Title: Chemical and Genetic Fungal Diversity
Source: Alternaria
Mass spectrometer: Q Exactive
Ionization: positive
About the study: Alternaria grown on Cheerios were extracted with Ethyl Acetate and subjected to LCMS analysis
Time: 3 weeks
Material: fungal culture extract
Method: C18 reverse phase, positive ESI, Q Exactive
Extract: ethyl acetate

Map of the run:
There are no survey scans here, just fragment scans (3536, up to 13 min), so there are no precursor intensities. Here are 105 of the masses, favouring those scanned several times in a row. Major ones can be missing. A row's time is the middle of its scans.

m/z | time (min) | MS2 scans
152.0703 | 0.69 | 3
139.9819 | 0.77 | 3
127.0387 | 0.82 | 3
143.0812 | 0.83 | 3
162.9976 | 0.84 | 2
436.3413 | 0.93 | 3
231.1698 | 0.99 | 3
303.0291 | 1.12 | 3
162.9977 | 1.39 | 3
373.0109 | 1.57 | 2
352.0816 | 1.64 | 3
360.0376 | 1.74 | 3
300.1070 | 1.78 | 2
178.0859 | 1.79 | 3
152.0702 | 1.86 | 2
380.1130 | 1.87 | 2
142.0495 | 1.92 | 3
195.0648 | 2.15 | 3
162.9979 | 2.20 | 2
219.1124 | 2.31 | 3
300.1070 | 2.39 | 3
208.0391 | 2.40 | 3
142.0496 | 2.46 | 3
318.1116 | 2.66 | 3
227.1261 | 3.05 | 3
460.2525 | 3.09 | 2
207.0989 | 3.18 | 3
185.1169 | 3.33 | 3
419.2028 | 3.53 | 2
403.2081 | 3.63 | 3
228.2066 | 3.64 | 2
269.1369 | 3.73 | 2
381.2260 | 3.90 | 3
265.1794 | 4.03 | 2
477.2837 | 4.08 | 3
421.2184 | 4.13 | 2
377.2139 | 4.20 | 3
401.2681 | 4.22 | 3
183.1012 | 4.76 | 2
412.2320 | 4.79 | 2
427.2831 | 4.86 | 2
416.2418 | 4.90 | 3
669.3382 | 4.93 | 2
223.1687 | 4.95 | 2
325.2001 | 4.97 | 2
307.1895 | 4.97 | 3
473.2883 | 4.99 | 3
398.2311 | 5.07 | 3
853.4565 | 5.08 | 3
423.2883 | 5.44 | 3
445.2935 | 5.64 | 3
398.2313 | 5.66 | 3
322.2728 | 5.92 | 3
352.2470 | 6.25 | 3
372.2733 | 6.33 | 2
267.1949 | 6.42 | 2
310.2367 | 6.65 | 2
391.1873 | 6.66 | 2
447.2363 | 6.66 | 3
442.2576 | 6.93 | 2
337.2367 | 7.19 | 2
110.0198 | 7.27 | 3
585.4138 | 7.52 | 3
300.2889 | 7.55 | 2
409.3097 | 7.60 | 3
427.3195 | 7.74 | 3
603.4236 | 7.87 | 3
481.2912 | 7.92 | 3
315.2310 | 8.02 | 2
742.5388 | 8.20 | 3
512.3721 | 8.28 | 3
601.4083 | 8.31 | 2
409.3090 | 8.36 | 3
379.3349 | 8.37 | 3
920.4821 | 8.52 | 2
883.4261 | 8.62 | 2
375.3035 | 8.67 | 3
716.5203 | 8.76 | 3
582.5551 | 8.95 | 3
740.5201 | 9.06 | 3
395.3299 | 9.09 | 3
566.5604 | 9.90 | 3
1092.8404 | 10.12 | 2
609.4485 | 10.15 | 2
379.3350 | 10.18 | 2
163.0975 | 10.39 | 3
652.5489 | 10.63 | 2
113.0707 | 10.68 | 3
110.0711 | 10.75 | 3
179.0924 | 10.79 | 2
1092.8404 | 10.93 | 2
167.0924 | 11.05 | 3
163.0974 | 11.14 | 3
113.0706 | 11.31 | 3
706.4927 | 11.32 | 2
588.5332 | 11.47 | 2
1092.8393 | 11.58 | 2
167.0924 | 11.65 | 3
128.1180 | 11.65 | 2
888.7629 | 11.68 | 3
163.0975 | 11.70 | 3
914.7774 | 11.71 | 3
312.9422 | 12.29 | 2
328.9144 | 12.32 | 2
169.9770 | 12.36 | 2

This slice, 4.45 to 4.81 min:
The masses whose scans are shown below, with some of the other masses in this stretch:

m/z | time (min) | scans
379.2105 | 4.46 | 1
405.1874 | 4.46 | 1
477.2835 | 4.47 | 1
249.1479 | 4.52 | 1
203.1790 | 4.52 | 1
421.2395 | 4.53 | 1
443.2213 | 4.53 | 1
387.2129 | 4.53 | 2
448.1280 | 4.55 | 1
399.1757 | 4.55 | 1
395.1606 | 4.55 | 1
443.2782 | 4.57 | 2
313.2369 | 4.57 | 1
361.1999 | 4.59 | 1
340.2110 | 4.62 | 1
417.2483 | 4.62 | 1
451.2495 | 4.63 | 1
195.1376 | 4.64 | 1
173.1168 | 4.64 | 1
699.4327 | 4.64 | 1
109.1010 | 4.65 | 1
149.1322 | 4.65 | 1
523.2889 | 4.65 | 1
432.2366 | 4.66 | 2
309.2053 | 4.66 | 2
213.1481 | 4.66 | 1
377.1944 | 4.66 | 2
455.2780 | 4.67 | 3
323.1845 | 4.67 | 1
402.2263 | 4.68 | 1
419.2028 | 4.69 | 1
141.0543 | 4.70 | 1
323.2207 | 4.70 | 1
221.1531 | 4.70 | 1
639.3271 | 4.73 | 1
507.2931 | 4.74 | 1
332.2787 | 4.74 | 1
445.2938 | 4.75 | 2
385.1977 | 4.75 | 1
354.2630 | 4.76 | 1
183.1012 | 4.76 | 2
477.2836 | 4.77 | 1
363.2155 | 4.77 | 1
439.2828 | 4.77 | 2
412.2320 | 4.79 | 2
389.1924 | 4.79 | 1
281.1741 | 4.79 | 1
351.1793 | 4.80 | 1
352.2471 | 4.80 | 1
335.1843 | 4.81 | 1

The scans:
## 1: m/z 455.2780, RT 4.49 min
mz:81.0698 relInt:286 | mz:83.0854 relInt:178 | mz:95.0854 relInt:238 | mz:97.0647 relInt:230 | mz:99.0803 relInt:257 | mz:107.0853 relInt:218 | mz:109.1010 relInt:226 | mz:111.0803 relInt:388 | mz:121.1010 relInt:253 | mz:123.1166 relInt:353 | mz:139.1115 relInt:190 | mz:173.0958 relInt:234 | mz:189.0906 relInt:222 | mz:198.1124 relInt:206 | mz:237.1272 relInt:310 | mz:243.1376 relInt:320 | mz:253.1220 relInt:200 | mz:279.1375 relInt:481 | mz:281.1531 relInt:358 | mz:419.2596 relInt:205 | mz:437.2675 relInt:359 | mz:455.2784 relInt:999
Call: The ion is C28H39O5+. Confidence 0.99.
Peak formulas, by exact mass:
  81.0698: C6H9+
  83.0854: C6H11+
  95.0854: C7H11+
  97.0647: C6H9O+
  99.0803: C6H11O+
  107.0853: C8H11+
  109.1010: C8H13+
  111.0803: C7H11O+
  123.1166: C9H15+
  139.1115: C9H15O+
  173.0958: C12H13O+
  189.0906: C12H13O2+
  237.1272: C17H17O+
  243.1376: C16H19O2+
  253.1220: C17H17O2+
  279.1375: C19H19O2+
  281.1531: C19H21O2+
  437.2675: C28H37O4+
  455.2784: C28H39O5+ precursor

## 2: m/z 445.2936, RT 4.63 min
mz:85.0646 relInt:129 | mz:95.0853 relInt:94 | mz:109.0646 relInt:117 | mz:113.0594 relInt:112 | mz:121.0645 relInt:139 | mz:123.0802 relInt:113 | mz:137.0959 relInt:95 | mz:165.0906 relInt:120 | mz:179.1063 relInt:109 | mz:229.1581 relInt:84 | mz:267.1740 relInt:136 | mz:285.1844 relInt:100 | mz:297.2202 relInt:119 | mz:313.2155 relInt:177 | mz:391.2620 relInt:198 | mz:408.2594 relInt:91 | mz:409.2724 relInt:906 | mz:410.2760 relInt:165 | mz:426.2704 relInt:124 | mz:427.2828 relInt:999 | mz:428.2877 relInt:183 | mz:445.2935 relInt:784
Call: The ion is C27H41O5+. Confidence 1.00.
Peak formulas, by exact mass:
  85.0646: C5H9O+
  95.0853: C7H11+
  109.0646: C7H9O+
  113.0594: C6H9O2+
  121.0645: C8H9O+
  123.0802: C8H11O+
  137.0959: C9H13O+
  165.0906: C10H13O2+
  179.1063: C11H15O2+
  229.1581: C16H21O+
  267.1740: C19H23O+
  285.1844: C19H25O2+
  297.2202: C21H29O+
  313.2155: C21H29O2+
  391.2620: C27H35O2+
  409.2724: C27H37O3+
  427.2828: C27H39O4+
  445.2935: C27H41O5+ precursor

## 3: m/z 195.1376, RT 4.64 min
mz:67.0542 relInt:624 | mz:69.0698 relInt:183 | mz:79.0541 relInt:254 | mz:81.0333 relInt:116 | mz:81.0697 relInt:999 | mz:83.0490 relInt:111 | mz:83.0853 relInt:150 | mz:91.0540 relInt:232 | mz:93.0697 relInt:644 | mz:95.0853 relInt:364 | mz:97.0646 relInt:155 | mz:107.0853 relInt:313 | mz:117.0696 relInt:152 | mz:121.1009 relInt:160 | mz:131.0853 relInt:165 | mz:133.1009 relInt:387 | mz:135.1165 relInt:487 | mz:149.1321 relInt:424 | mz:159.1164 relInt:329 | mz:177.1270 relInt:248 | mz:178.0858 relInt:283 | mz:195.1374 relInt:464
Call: The ion is C12H19O2+. Confidence 1.00.
Peak formulas, by exact mass:
  67.0542: C5H7+
  69.0698: C5H9+
  79.0541: C6H7+
  81.0333: C5H5O+
  81.0697: C6H9+
  83.0490: C5H7O+
  83.0853: C6H11+
  91.0540: C7H7+
  93.0697: C7H9+
  95.0853: C7H11+
  97.0646: C6H9O+
  107.0853: C8H11+
  117.0696: C9H9+
  131.0853: C10H11+
  135.1165: C10H15+
  149.1321: C11H17+
  159.1164: C12H15+
  177.1270: C12H17O+
  195.1374: C12H19O2+ precursor

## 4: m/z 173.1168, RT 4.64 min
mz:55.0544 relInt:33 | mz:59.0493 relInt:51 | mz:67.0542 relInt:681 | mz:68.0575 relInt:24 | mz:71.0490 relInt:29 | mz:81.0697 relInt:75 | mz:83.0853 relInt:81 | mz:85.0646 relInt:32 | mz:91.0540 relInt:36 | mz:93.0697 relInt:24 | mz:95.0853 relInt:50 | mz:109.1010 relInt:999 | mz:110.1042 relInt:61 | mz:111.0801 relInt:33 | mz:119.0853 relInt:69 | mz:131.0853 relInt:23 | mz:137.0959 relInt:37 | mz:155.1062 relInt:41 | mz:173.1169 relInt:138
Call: The ion is C9H17O3+. Confidence 1.00.
Peak formulas, by exact mass:
  59.0493: C3H7O+
  67.0542: C5H7+
  81.0697: C6H9+
  83.0853: C6H11+
  95.0853: C7H11+
  109.1010: C8H13+
  119.0853: C9H11+
  155.1062: C9H15O2+
  173.1169: C9H17O3+ precursor

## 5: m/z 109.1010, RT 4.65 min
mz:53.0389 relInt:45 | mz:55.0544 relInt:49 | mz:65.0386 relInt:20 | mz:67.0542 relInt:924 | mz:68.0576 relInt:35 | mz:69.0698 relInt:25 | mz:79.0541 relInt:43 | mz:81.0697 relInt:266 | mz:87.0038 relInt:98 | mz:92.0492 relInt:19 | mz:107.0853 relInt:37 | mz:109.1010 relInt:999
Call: The ion is C8H13+. Confidence 1.00.
Peak formulas, by exact mass:
  53.0389: C4H5+
  55.0544: C4H7+
  67.0542: C5H7+
  79.0541: C6H7+
  81.0697: C6H9+
  109.1010: C8H13+ precursor

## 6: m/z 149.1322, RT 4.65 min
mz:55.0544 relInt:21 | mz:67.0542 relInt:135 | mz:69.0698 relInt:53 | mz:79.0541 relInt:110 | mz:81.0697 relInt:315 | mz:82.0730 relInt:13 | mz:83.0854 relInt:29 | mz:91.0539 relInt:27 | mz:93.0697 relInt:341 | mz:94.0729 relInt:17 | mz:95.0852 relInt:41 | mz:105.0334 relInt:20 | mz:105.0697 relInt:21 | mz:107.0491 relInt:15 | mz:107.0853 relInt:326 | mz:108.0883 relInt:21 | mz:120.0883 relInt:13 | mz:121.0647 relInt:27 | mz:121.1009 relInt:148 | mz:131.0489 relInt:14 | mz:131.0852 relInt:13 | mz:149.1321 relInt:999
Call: The ion is C11H17+. Confidence 1.00.
Peak formulas, by exact mass:
  55.0544: C4H7+
  67.0542: C5H7+
  69.0698: C5H9+
  79.0541: C6H7+
  81.0697: C6H9+
  83.0854: C6H11+
  91.0539: C7H7+
  93.0697: C7H9+
  95.0852: C7H11+
  105.0697: C8H9+
  107.0853: C8H11+
  149.1321: C11H17+ precursor

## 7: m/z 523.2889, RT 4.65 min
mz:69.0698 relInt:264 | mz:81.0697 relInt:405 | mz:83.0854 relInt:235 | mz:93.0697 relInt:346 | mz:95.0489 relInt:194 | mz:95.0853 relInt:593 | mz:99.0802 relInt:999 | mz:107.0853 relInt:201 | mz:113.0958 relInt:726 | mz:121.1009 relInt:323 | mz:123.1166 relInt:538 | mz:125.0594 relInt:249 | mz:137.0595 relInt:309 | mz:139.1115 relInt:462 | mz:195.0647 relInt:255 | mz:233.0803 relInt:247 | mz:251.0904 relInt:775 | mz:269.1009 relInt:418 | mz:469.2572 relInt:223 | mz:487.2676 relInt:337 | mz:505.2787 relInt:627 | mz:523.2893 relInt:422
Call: The ion is C28H43O9+. Confidence 0.98.
Peak formulas, by exact mass:
  69.0698: C5H9+
  81.0697: C6H9+
  83.0854: C6H11+
  93.0697: C7H9+
  95.0489: C6H7O+
  95.0853: C7H11+
  99.0802: C6H11O+
  107.0853: C8H11+
  113.0958: C7H13O+
  123.1166: C9H15+
  125.0594: C7H9O2+
  137.0595: C8H9O2+
  139.1115: C9H15O+
  195.0647: C10H11O4+
  233.0803: C13H13O4+
  251.0904: C13H15O5+
  269.1009: C13H17O6+
  469.2572: C28H37O6+
  487.2676: C28H39O7+
  505.2787: C28H41O8+
  523.2893: C28H43O9+ precursor

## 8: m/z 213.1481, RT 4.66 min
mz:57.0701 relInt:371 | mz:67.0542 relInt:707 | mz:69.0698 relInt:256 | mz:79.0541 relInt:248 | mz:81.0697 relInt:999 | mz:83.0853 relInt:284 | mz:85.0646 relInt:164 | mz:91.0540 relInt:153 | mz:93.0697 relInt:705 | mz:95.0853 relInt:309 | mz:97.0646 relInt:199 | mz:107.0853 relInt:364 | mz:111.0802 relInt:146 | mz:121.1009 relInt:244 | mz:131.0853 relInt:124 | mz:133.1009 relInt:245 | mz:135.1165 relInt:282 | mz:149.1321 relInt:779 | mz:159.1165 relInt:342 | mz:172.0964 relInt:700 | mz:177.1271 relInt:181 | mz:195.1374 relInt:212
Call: The ion is C12H21O3+. Confidence 1.00.
Peak formulas, by exact mass:
  57.0701: C4H9+
  67.0542: C5H7+
  69.0698: C5H9+
  79.0541: C6H7+
  81.0697: C6H9+
  83.0853: C6H11+
  85.0646: C5H9O+
  91.0540: C7H7+
  93.0697: C7H9+
  95.0853: C7H11+
  97.0646: C6H9O+
  107.0853: C8H11+
  111.0802: C7H11O+
  131.0853: C10H11+
  135.1165: C10H15+
  149.1321: C11H17+
  159.1165: C12H15+
  177.1271: C12H17O+
  195.1374: C12H19O2+

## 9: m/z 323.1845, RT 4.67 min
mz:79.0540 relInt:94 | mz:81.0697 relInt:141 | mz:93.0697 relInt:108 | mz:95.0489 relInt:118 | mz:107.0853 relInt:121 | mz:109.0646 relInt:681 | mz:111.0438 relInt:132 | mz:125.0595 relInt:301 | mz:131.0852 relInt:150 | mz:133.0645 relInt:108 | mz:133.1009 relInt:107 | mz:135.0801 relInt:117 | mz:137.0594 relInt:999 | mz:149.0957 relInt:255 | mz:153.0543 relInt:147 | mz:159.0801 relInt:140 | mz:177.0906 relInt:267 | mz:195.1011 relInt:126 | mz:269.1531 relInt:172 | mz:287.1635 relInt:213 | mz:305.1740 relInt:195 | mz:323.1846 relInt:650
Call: The ion is C18H27O5+. Confidence 0.99.
Peak formulas, by exact mass:
  79.0540: C6H7+
  81.0697: C6H9+
  93.0697: C7H9+
  95.0489: C6H7O+
  107.0853: C8H11+
  109.0646: C7H9O+
  111.0438: C6H7O2+
  125.0595: C7H9O2+
  131.0852: C10H11+
  133.0645: C9H9O+
  135.0801: C9H11O+
  137.0594: C8H9O2+
  149.0957: C10H13O+
  153.0543: C8H9O3+
  159.0801: C11H11O+
  177.0906: C11H13O2+
  195.1011: C11H15O3+
  269.1531: C18H21O2+
  287.1635: C18H23O3+
  305.1740: C18H25O4+
  323.1846: C18H27O5+ precursor

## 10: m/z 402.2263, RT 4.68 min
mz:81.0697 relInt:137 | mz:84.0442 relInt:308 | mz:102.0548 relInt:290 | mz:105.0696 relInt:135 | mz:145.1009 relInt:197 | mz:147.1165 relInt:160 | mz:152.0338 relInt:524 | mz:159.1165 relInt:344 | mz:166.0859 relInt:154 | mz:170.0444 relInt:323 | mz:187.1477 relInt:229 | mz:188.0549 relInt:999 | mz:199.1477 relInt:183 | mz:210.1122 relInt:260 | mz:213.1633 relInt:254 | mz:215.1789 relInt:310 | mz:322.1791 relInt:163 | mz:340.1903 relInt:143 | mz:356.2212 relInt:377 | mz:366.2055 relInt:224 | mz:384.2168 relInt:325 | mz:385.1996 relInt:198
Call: The ion is C23H32NO5+. Confidence 1.00.
Peak formulas, by exact mass:
  81.0697: C6H9+
  84.0442: C4H6NO+
  102.0548: C4H8NO2+
  105.0696: C8H9+
  145.1009: C11H13+
  147.1165: C11H15+
  152.0338: C7H6NO3+
  159.1165: C12H15+
  166.0859: C9H12NO2+
  170.0444: C7H8NO4+
  187.1477: C14H19+
  188.0549: C7H10NO5+
  199.1477: C15H19+
  210.1122: C11H16NO3+
  213.1633: C16H21+
  215.1789: C16H23+
  322.1791: C21H24NO2+
  340.1903: C21H26NO3+
  356.2212: C22H30NO3+
  366.2055: C23H28NO3+
  384.2168: C23H30NO4+
  385.1996: C23H29O5+

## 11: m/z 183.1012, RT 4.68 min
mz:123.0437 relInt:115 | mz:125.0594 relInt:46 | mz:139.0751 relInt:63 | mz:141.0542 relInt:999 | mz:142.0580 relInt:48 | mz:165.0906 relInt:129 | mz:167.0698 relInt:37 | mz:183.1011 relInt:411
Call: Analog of 2-Methyl-5-(prop-1-en-2-yl)cyclohex-3-enone (C=C(C)C1C=CC(C)C(=O)C1); mass difference +31.9898, +O2. That gives C10H14O3 ([M+H]+). Likely change: two more oxygens. The formula is firmer than the structure.
Peak formulas, by exact mass:
  123.0437: C7H7O2+
  125.0594: C7H9O2+
  139.0751: C8H11O2+
  141.0542: C7H9O3+
  165.0906: C10H13O2+
  183.1011: C10H15O3+ precursor

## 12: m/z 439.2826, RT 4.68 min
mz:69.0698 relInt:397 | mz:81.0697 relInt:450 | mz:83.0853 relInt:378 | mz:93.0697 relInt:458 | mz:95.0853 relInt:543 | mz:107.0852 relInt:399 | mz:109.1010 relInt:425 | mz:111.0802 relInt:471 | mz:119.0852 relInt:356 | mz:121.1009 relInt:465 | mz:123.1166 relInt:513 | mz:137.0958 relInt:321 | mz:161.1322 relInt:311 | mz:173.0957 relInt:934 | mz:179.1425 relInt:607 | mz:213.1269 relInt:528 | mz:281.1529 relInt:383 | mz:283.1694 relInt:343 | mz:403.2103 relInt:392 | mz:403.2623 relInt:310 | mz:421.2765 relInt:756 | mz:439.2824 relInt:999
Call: The ion is C28H39O4+. Confidence 0.97.
Peak formulas, by exact mass:
  69.0698: C5H9+
  81.0697: C6H9+
  83.0853: C6H11+
  93.0697: C7H9+
  95.0853: C7H11+
  107.0852: C8H11+
  109.1010: C8H13+
  111.0802: C7H11O+
  119.0852: C9H11+
  123.1166: C9H15+
  137.0958: C9H13O+
  161.1322: C12H17+
  173.0957: C12H13O+
  179.1425: C12H19O+
  213.1269: C15H17O+
  281.1529: C19H21O2+
  283.1694: C19H23O2+
  403.2623: C28H35O2+
  439.2824: C28H39O4+ precursor

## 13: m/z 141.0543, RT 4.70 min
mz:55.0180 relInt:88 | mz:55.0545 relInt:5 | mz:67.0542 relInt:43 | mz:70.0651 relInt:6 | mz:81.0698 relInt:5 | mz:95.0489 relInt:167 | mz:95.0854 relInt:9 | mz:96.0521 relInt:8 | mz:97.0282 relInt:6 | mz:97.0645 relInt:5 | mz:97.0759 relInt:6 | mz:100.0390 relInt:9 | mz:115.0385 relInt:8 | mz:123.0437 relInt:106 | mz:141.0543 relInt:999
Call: The ion is C7H9O3+. Confidence 1.00.
Peak formulas, by exact mass:
  55.0180: C3H3O+
  67.0542: C5H7+
  95.0489: C6H7O+
  115.0385: C5H7O3+
  123.0437: C7H7O2+
  141.0543: C7H9O3+ precursor

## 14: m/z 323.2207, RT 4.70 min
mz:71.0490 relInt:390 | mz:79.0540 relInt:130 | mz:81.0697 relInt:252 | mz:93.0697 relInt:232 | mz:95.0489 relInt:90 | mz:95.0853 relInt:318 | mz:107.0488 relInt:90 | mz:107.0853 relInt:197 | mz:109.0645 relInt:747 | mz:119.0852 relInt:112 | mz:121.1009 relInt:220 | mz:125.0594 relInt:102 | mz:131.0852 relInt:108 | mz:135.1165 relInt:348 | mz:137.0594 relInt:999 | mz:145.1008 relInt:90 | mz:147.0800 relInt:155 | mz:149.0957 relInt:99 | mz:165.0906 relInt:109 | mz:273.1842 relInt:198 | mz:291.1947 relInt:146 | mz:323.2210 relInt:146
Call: The ion is C19H31O4+. Confidence 1.00.
Peak formulas, by exact mass:
  71.0490: C4H7O+
  79.0540: C6H7+
  81.0697: C6H9+
  93.0697: C7H9+
  95.0489: C6H7O+
  95.0853: C7H11+
  107.0488: C7H7O+
  107.0853: C8H11+
  109.0645: C7H9O+
  119.0852: C9H11+
  125.0594: C7H9O2+
  131.0852: C10H11+
  135.1165: C10H15+
  137.0594: C8H9O2+
  145.1008: C11H13+
  147.0800: C10H11O+
  149.0957: C10H13O+
  165.0906: C10H13O2+
  273.1842: C18H25O2+
  291.1947: C18H27O3+
  323.2210: C19H31O4+ precursor

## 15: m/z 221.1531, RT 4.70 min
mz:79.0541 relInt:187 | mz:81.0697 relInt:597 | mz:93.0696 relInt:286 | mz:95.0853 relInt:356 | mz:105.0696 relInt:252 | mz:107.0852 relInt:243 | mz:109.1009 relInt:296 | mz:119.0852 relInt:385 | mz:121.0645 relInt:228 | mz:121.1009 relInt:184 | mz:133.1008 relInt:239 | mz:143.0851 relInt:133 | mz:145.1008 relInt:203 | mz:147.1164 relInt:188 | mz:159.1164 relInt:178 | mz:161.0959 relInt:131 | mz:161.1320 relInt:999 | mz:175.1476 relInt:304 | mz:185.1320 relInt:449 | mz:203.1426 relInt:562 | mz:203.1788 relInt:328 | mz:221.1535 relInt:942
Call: Level 3: related to the [M+H-H2O]+ ion of Walleminone, C=C1CC(O)C(O)C(C)C(=O)CC2C1CC2(C)C, with -CH2 (-14.0157 Da). That gives C14H21O2+. The link is tentative.
Peak formulas, by exact mass:
  79.0541: C6H7+
  81.0697: C6H9+
  93.0696: C7H9+
  95.0853: C7H11+
  105.0696: C8H9+
  107.0852: C8H11+
  109.1009: C8H13+
  119.0852: C9H11+
  121.0645: C8H9O+
  143.0851: C11H11+
  145.1008: C11H13+
  147.1164: C11H15+
  159.1164: C12H15+
  161.0959: C11H13O+
  161.1320: C12H17+
  175.1476: C13H19+
  185.1320: C14H17+
  203.1426: C14H19O+
  221.1535: C14H21O2+ precursor

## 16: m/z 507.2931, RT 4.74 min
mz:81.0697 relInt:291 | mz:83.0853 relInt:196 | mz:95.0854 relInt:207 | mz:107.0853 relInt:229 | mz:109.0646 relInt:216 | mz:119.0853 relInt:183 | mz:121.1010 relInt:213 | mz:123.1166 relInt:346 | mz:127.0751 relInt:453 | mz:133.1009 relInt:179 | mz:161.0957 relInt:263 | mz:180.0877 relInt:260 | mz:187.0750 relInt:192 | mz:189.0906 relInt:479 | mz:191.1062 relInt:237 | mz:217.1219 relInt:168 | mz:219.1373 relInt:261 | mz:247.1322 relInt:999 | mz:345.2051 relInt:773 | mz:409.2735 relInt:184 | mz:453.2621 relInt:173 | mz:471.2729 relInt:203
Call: The ion is C28H43O8+. Confidence 0.96.
Peak formulas, by exact mass:
  81.0697: C6H9+
  83.0853: C6H11+
  95.0854: C7H11+
  107.0853: C8H11+
  109.0646: C7H9O+
  119.0853: C9H11+
  123.1166: C9H15+
  127.0751: C7H11O2+
  161.0957: C11H13O+
  187.0750: C12H11O2+
  189.0906: C12H13O2+
  191.1062: C12H15O2+
  217.1219: C14H17O2+
  219.1373: C14H19O2+
  247.1322: C15H19O3+
  345.2051: C21H29O4+
  409.2735: C27H37O3+
  453.2621: C28H37O5+
  471.2729: C28H39O6+

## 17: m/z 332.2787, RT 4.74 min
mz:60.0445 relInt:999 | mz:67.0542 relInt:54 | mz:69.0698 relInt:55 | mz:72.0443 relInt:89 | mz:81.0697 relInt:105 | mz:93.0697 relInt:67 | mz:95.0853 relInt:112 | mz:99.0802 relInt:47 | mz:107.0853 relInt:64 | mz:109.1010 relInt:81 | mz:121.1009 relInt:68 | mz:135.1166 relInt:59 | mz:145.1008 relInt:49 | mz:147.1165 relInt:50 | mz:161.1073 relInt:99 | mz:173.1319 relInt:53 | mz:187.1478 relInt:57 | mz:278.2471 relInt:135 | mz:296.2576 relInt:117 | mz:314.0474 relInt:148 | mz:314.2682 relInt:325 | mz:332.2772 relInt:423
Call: Ion C18H38NO4+, likely [M+H]+ of C18H37NO4; structure open. Confidence 0.91.
Peak formulas, by exact mass:
  60.0445: C2H6NO+
  67.0542: C5H7+
  69.0698: C5H9+
  72.0443: C3H6NO+
  81.0697: C6H9+
  93.0697: C7H9+
  95.0853: C7H11+
  99.0802: C6H11O+
  107.0853: C8H11+
  109.1010: C8H13+
  135.1166: C10H15+
  145.1008: C11H13+
  147.1165: C11H15+
  173.1319: C13H17+
  278.2471: C18H32NO+
  296.2576: C18H34NO2+
  314.2682: C18H36NO3+
  332.2772: C18H38NO4+ precursor
Candidates for C18H37NO4 [M+H]+, with the chance of each:
  OCC(O)CCCCCCCCCCC1CCC(O)C(CO)N1 0.14
  other 0.86

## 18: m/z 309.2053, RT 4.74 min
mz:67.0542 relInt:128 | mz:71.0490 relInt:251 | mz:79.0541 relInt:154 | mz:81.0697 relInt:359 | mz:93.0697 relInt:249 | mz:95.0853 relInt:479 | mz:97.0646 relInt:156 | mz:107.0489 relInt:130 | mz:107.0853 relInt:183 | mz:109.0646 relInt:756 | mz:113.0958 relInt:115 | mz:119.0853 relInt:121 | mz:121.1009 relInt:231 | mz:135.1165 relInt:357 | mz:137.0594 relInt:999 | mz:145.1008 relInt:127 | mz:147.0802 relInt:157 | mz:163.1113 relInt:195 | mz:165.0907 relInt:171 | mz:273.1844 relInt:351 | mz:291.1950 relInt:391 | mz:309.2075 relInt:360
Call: The ion is C18H29O4+. Confidence 0.99.
Peak formulas, by exact mass:
  67.0542: C5H7+
  71.0490: C4H7O+
  79.0541: C6H7+
  81.0697: C6H9+
  93.0697: C7H9+
  95.0853: C7H11+
  97.0646: C6H9O+
  107.0489: C7H7O+
  107.0853: C8H11+
  109.0646: C7H9O+
  113.0958: C7H13O+
  119.0853: C9H11+
  135.1165: C10H15+
  137.0594: C8H9O2+
  145.1008: C11H13+
  147.0802: C10H11O+
  163.1113: C11H15O+
  165.0907: C10H13O2+
  273.1844: C18H25O2+
  291.1950: C18H27O3+
  309.2075: C18H29O4+ precursor

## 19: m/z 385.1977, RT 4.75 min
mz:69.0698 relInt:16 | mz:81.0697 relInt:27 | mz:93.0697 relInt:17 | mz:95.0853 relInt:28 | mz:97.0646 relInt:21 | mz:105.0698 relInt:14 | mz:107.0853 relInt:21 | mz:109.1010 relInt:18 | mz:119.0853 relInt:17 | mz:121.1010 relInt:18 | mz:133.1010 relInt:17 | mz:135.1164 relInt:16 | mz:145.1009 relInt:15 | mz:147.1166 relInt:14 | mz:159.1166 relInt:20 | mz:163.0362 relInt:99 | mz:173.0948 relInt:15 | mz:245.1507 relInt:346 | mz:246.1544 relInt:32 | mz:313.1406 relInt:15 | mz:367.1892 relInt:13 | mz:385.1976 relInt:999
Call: Ion C21H30NaO5+, likely [M+Na]+ of C21H30O5; structure open. Confidence 0.93.
Peak formulas, by exact mass:
  69.0698: C5H9+
  81.0697: C6H9+
  93.0697: C7H9+
  95.0853: C7H11+
  97.0646: C6H9O+
  107.0853: C8H11+
  109.1010: C8H13+
  119.0853: C9H11+
  135.1164: C10H15+
  145.1009: C11H13+
  147.1166: C11H15+
  159.1166: C12H15+
  163.0362: C7H8NaO3+
  173.0948: C12H13O+
  245.1507: C14H22NaO2+
  313.1406: C17H22NaO4+
  385.1976: C21H30NaO5+ precursor

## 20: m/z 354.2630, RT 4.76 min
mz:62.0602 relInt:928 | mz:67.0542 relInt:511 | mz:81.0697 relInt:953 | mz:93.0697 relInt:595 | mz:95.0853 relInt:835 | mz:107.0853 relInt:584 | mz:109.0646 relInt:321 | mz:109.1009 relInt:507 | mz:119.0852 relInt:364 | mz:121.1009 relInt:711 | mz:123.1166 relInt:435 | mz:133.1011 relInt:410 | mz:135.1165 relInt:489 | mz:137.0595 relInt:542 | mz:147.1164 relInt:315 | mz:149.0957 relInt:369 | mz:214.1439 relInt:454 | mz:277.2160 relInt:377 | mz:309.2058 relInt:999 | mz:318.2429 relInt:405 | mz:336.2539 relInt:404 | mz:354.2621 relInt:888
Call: The ion is C20H36NO4+. Confidence 1.00.
Peak formulas, by exact mass:
  62.0602: C2H8NO+
  67.0542: C5H7+
  81.0697: C6H9+
  93.0697: C7H9+
  95.0853: C7H11+
  107.0853: C8H11+
  109.0646: C7H9O+
  109.1009: C8H13+
  119.0852: C9H11+
  123.1166: C9H15+
  135.1165: C10H15+
  137.0595: C8H9O2+
  147.1164: C11H15+
  149.0957: C10H13O+
  214.1439: C11H20NO3+
  277.2160: C18H29O2+
  309.2058: C18H29O4+
  318.2429: C20H32NO2+
  354.2621: C20H36NO4+ precursor

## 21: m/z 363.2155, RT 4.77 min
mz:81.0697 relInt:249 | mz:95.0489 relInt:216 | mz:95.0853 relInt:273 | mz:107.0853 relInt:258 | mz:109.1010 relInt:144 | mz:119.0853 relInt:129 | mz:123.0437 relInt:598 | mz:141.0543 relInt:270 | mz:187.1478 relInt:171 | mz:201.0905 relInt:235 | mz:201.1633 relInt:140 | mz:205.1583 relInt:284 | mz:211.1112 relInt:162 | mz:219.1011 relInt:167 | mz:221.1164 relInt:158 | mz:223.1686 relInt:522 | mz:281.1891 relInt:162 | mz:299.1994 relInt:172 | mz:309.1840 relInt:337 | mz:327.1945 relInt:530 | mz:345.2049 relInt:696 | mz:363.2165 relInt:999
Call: Elutes with scan 19, and the two masses fit one molecule, C21H30O5, as [M+Na]+ there and [M+H]+ here. The ion is then C21H31O5+.
Peak formulas, by exact mass:
  81.0697: C6H9+
  95.0489: C6H7O+
  95.0853: C7H11+
  107.0853: C8H11+
  109.1010: C8H13+
  119.0853: C9H11+
  123.0437: C7H7O2+
  141.0543: C7H9O3+
  187.1478: C14H19+
  201.0905: C13H13O2+
  201.1633: C15H21+
  205.1583: C14H21O+
  219.1011: C13H15O3+
  221.1164: C13H17O3+
  223.1686: C14H23O2+
  281.1891: C20H25O+
  299.1994: C20H27O2+
  309.1840: C21H25O2+
  327.1945: C21H27O3+
  345.2049: C21H29O4+
  363.2165: C21H31O5+ precursor

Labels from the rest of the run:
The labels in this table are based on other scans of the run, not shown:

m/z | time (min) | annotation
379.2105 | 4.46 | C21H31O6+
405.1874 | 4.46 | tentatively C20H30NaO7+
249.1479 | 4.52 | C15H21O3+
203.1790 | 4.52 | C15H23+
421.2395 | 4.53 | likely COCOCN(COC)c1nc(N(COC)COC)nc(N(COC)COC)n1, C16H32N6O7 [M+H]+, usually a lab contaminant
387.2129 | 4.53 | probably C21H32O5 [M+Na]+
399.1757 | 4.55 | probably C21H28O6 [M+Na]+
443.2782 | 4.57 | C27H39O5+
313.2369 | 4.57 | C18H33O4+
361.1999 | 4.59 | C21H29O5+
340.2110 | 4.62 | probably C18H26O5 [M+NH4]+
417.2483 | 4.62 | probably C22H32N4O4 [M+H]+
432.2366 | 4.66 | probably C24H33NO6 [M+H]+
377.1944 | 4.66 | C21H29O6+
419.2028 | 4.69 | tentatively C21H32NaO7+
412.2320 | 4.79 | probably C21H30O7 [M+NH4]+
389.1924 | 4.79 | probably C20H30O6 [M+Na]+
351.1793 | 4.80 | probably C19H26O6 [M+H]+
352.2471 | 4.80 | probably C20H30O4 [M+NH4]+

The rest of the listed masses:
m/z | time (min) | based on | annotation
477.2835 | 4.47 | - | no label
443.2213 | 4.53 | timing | probably [M+Na]+ of the molecule that gives 421.2395 (likely COCOCN(COC)c1nc(N(COC)COC)nc(N(COC)COC)n1), usually a lab contaminant
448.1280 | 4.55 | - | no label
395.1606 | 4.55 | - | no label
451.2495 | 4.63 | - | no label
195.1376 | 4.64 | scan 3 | C12H19O2+
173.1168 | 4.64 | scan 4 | C9H17O3+
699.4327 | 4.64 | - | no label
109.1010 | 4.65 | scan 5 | C8H13+
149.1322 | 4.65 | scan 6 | C11H17+
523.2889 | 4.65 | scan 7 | C28H43O9+
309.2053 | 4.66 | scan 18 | C18H29O4+
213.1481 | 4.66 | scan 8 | C12H21O3+
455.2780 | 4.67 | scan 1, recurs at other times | C28H39O5+ (perhaps background, or a peak's tail)
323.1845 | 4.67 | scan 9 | C18H27O5+
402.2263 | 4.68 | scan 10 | C23H32NO5+
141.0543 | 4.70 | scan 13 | C7H9O3+
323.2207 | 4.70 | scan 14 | C19H31O4+
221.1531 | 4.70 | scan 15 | C14H21O2+
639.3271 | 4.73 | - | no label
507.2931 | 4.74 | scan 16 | C28H43O8+
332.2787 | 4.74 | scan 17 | probably C18H37NO4 [M+H]+
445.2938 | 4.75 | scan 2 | C27H41O5+
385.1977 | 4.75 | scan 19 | probably C21H30O5 [M+Na]+
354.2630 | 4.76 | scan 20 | C20H36NO4+
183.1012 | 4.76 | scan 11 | probably C10H14O3 [M+H]+
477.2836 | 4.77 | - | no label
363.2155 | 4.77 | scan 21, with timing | probably [M+H]+ of the molecule that gives 385.1977 (C21H30O5)
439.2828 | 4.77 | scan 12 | C28H39O4+
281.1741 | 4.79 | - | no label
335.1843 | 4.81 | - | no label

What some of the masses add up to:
- At 4.53 min, 2 masses probably come from one molecule, likely COCOCN(COC)c1nc(N(COC)COC)nc(N(COC)COC)n1 (C16H32N6O7), usually a lab contaminant: 421.2395 [M+H]+ and 443.2213 [M+Na]+.
- At 4.75 min, 2 masses probably come from one molecule, C21H30O5: 385.1977 [M+Na]+ and 363.2155 [M+H]+.